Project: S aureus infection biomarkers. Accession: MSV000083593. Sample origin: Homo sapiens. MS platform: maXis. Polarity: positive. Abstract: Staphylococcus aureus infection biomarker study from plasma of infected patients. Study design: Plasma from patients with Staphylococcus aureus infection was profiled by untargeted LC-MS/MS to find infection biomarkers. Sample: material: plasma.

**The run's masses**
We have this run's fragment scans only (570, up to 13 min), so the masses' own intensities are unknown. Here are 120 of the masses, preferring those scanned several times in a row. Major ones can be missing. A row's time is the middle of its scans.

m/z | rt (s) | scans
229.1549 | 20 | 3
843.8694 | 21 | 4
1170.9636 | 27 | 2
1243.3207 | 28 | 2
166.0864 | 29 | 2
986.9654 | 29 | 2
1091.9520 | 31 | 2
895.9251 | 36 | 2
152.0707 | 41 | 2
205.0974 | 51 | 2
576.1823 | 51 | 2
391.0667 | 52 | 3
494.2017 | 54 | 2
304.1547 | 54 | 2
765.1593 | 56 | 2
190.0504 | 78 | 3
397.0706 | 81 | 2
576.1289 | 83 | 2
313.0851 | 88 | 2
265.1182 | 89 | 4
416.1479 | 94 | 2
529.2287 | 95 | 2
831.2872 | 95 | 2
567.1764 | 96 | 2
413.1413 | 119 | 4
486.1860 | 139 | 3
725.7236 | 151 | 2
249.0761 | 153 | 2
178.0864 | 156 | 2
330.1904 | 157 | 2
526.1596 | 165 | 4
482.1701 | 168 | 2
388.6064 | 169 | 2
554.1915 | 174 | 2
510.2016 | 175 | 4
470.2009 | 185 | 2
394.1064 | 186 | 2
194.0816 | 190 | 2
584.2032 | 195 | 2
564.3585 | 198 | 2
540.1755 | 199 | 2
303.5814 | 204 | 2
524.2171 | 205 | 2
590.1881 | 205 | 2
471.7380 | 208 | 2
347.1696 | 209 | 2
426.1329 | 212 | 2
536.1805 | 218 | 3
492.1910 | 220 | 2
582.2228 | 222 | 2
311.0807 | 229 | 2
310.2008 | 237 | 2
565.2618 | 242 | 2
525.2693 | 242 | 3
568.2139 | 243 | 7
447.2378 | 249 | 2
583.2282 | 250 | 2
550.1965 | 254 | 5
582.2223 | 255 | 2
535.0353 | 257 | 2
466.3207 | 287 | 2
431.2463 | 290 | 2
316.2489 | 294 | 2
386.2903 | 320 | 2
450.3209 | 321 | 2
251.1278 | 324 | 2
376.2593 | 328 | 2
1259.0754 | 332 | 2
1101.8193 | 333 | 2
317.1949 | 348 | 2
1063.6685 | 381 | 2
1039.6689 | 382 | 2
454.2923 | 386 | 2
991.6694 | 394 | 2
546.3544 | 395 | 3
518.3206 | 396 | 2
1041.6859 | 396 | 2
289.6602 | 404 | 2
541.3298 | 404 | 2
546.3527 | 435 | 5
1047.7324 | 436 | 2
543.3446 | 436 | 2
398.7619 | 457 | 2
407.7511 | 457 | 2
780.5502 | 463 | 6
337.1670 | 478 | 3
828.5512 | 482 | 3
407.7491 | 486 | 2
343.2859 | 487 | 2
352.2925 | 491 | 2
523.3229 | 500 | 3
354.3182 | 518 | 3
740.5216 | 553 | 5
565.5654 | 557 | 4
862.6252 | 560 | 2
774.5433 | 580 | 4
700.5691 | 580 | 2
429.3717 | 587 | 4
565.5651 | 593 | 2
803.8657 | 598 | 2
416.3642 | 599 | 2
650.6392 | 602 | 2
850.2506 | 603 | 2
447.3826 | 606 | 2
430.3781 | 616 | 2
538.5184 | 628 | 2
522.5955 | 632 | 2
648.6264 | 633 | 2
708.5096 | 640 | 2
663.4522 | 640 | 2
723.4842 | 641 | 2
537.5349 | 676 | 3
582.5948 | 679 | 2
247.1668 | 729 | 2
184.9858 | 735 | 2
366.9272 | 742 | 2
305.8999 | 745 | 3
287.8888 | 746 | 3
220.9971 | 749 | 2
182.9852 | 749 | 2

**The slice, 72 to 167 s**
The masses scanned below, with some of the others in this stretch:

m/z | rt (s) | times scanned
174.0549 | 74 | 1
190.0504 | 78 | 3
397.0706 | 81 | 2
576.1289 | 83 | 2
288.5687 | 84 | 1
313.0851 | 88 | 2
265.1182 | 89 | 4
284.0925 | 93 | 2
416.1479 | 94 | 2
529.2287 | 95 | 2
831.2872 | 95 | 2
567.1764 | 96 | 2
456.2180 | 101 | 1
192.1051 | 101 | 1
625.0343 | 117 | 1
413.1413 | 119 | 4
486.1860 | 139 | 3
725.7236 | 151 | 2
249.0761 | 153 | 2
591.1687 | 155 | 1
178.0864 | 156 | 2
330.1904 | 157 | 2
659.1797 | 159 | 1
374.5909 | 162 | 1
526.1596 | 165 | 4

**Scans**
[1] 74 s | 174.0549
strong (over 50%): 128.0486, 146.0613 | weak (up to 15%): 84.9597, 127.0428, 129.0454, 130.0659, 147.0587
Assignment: Tentatively 2-quinolinecarboxylic acid, O=C(O)c1ccc2ccccc2n1 (C10H7NO2, [M+H]+). A better scan would help confirm this. Estimated probability 0.55.
Candidates for C10H7NO2 [M+H]+, with the chance of each:
2-quinolinecarboxylic acid, O=C(O)c1ccc2ccccc2n1 55%
none of these 45%
Annotated peaks:
128.0486 = C9H6N+ loss of CH2O2
130.0659 = C9H8N+ loss of CO2

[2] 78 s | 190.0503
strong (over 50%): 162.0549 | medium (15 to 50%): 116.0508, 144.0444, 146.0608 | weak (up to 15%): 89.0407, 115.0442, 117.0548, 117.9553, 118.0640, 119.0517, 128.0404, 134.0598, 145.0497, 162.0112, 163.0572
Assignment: Precursor loses CO to 162.0549, CO2 to 146.0608, CH2O2 to 144.0444, C2H2O3 to 116.0508. Ranked ion formulas (unconfirmed): C10H8NO3+ 0.95. Top candidate: [M+H]+ of C10H7NO3. Under C10H8NO3+: fragments: 162.0549 C9H8NO2+, 146.0608 C9H8NO+, 144.0444 C9H6NO+, 134.0598 C8H8NO+. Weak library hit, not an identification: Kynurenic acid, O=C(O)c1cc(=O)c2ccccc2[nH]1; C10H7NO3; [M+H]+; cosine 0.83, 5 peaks.

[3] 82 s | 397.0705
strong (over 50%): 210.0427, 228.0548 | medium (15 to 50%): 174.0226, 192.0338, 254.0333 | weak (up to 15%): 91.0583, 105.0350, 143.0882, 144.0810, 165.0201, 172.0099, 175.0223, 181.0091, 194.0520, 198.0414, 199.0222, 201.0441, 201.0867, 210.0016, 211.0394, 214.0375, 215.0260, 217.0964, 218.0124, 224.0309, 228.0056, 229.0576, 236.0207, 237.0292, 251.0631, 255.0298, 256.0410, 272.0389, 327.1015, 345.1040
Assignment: By mass alone: 144.0810 C10H10N+. Ranked ion formulas (unconfirmed): C16H17N2O8S+ 0.12. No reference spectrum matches.

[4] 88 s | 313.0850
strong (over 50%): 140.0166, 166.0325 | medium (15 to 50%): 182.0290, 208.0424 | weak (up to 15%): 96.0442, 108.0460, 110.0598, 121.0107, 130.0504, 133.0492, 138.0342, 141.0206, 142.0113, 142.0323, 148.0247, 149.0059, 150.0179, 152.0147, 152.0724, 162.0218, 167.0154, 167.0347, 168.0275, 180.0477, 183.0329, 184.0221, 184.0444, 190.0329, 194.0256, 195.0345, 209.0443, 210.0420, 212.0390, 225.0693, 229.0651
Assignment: Likely Acetaminophen mercapturate, CC(=O)Nc1ccc(O)c(SCC(NC(C)=O)C(=O)O)c1 (C13H16N2O5S, [M+H]+). Estimated probability 0.79. Class: Carboxylic acids and derivatives.
Candidates for C13H16N2O5S [M+H]+, with the chance of each:
Acetaminophen mercapturate, CC(=O)Nc1ccc(O)c(SCC(NC(C)=O)C(=O)O)c1 79%
none of these 21%
Annotated peaks:
140.0166 = C6H6NOS+
149.0059 = C8H5OS+
162.0218 = C5H8NO3S+ from *SCC(NC(C)=O)C(=O)O
166.0325 = C8H8NOS+
208.0424 = C10H10NO2S+

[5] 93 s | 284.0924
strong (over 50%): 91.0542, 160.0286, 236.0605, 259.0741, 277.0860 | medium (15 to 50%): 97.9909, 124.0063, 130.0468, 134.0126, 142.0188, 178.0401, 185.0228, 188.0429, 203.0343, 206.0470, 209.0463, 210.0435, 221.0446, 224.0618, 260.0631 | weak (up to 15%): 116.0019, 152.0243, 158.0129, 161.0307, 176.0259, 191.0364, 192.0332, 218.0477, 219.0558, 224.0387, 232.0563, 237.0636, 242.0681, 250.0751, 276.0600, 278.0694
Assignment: Precursor loses C6H6 to 206.0470. By mass alone: 91.0542 C7H7+. Possible markers: 91.0542 (benzyl or tropylium). No confident formula. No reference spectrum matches.

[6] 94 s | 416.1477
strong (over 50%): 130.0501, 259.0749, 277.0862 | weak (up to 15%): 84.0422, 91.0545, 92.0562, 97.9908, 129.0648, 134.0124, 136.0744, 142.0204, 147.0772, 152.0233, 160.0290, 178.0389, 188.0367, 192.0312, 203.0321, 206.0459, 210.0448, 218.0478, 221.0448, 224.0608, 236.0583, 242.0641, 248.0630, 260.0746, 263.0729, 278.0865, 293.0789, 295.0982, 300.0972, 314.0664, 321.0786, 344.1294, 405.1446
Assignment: By mass alone: 130.0501 C5H8NO3+, 91.0545 C7H7+. No confident formula. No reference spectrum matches.

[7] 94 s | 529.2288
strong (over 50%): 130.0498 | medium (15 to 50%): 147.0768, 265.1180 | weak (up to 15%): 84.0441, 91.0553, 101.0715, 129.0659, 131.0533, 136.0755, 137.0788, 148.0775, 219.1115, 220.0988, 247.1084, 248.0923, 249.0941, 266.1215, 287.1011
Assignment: The ion is C26H33N4O8+. Estimated probability 1.00. Class: Carboxylic acids and derivatives.
Annotated peaks:
129.0659 = C5H9N2O2+
130.0498 = C5H8NO3+
136.0755 = C8H10NO+
147.0768 = C5H11N2O3+
247.1084 = C13H15N2O3+
248.0923 = C13H14NO4+
265.1180 = C13H17N2O4+

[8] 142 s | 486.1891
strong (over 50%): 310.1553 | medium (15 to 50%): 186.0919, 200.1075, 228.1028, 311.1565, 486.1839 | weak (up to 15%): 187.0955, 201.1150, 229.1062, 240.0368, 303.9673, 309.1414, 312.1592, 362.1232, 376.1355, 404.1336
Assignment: Tentatively Cc1nccn1CC1CCc2c(c3cccc(OC4OC(C(=O)O)C(O)C(O)C4O)c3n2C)C1=O or a related isomer (C24H27N3O8, [M+H]+). Estimated probability 0.61.
Annotated peaks:
186.0919 = C12H12NO+
200.1075 = C13H14NO+
228.1028 = C14H14NO2+
310.1553 = C18H20N3O2+
362.1232 = C18H20NO7+
404.1336 = C20H22NO8+ loss of C4H6N2
486.1839 = C24H28N3O8+ precursor

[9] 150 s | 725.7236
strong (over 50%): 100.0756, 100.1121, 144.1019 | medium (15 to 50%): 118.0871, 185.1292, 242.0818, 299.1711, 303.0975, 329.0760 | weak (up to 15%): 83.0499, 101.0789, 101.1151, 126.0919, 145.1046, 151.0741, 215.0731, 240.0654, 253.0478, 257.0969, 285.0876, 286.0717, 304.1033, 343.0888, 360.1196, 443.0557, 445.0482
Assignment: By mass alone: 126.0919 C7H12NO+, 118.0871 C5H12NO2+, 100.1121 C6H14N+, 83.0499 C5H7O+. No confident formula. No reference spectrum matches.

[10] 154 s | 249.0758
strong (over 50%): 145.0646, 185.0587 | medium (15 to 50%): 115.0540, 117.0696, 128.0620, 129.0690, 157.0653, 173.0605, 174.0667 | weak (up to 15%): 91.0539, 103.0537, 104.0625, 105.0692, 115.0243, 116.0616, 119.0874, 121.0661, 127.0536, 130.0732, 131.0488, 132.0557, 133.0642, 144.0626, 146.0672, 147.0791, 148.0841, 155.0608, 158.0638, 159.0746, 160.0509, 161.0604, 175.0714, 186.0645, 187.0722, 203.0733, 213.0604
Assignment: C13H13O5+; most likely C13H12O5 as [M+H]+. No structure assigned. Estimated probability 0.97.
Annotated peaks:
91.0539 = C7H7+
103.0537 = C8H7+
105.0692 = C8H9+
115.0540 = C9H7+
117.0696 = C9H9+
128.0620 = C10H8+•
129.0690 = C10H9+
145.0646 = C10H9O+
157.0653 = C11H9O+ loss of C2H4O4
173.0605 = C11H9O2+ loss of C2H4O3
174.0667 = C11H10O2+•
185.0587 = C12H9O2+ loss of CH2O2 + H2O

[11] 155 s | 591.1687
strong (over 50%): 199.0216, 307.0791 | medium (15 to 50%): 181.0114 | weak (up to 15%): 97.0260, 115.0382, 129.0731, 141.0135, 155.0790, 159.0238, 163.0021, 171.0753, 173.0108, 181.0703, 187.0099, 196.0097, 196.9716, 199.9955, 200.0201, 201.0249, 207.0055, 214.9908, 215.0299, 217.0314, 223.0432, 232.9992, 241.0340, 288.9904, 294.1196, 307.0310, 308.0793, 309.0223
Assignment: Best ion formula, uncertain: C26H32NaO14+. Estimated probability 0.90.
Annotated peaks:
181.0114 = C6H6NaO5+
199.0216 = C6H8NaO6+
307.0791 = C13H16NaO7+

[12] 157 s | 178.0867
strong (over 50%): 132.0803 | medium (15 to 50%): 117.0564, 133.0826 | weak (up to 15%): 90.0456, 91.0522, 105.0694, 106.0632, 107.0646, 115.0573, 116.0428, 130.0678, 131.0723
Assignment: C10H12NO2+; most likely C10H11NO2 as [M+H]+. No structure assigned. Estimated probability 0.99.
Candidates for C10H11NO2 [M+H]+, with the chance of each:
1,2,3,4-tetrahydroquinoline-2-carboxylic acid, O=C(O)C1CCc2ccccc2N1 44%
1,2,3,4-tetrahydroquinolin-2-yl formate, O=COC1CCc2ccccc2N1 4%
none of these 52%
Annotated peaks:
105.0694 = C8H9+ loss of C2H3NO2
117.0564 = C8H7N+•
132.0803 = C9H10N+ loss of CH2O2

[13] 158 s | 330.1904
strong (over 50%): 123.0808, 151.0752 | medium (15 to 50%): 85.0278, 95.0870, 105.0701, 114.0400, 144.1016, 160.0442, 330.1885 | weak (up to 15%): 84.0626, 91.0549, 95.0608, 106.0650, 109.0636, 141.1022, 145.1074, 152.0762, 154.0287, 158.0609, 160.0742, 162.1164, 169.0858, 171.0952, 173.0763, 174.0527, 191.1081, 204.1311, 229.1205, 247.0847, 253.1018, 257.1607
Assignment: C16H28NO6+; most likely C16H27NO6 as [M+H]+. No structure assigned. Estimated probability 0.91.
Annotated peaks:
85.0278 = C4H5O2+
91.0549 = C7H7+
105.0701 = C8H9+
106.0650 = C7H8N+
123.0808 = C8H11O+
144.1016 = C7H14NO2+
151.0752 = C9H11O2+
158.0609 = C10H8NO+
169.0858 = C9H13O3+
330.1885 = C16H28NO6+ precursor

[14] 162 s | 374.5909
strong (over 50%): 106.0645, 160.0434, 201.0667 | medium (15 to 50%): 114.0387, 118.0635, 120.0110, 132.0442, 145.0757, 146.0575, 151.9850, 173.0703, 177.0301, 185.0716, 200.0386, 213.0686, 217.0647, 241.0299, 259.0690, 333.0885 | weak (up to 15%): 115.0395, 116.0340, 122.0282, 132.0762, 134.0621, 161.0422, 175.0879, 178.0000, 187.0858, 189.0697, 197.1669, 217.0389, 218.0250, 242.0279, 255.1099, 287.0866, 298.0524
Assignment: By mass alone: 145.0757 C9H9N2+, 116.0340 C4H6NO3+, 106.0645 C7H8N+. No confident formula. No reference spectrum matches.

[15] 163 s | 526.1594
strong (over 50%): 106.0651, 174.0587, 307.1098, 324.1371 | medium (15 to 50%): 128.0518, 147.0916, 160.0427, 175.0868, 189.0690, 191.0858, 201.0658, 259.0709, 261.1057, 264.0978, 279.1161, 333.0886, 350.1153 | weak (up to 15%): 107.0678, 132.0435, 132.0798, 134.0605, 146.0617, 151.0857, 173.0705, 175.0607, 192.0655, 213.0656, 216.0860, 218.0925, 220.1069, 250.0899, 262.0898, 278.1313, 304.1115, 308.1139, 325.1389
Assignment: By mass alone: 147.0916 C9H11N2+, 106.0651 C7H8N+. No confident formula. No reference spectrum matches.

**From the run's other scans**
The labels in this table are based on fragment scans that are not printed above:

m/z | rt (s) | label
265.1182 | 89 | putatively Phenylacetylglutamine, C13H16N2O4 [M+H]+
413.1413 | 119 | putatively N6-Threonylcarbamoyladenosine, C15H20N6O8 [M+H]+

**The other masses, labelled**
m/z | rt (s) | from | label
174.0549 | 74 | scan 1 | tentatively 2-quinolinecarboxylic acid, C10H7NO2 [M+H]+
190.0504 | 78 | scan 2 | unassigned
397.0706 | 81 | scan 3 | unassigned
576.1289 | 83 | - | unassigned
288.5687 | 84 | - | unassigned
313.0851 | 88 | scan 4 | likely Acetaminophen mercapturate, C13H16N2O5S [M+H]+
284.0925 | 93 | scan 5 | unassigned
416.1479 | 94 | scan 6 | unassigned
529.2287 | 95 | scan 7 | C26H33N4O8+
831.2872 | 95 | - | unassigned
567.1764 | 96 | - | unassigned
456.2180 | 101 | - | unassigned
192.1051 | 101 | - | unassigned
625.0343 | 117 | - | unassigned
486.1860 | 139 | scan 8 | tentatively Cc1nccn1CC1CCc2c(c3cccc(OC4OC(C(=O)O)C(O)C(O)C4O)c3n2C)C1=O or an isomer, C24H27N3O8 [M+H]+
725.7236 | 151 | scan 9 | unassigned
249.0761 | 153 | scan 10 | probably C13H12O5 [M+H]+
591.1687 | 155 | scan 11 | tentatively C26H32NaO14+
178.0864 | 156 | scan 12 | probably C10H11NO2 [M+H]+
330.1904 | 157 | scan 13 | probably C16H27NO6 [M+H]+
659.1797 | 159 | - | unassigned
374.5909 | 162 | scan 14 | unassigned
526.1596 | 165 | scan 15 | unassigned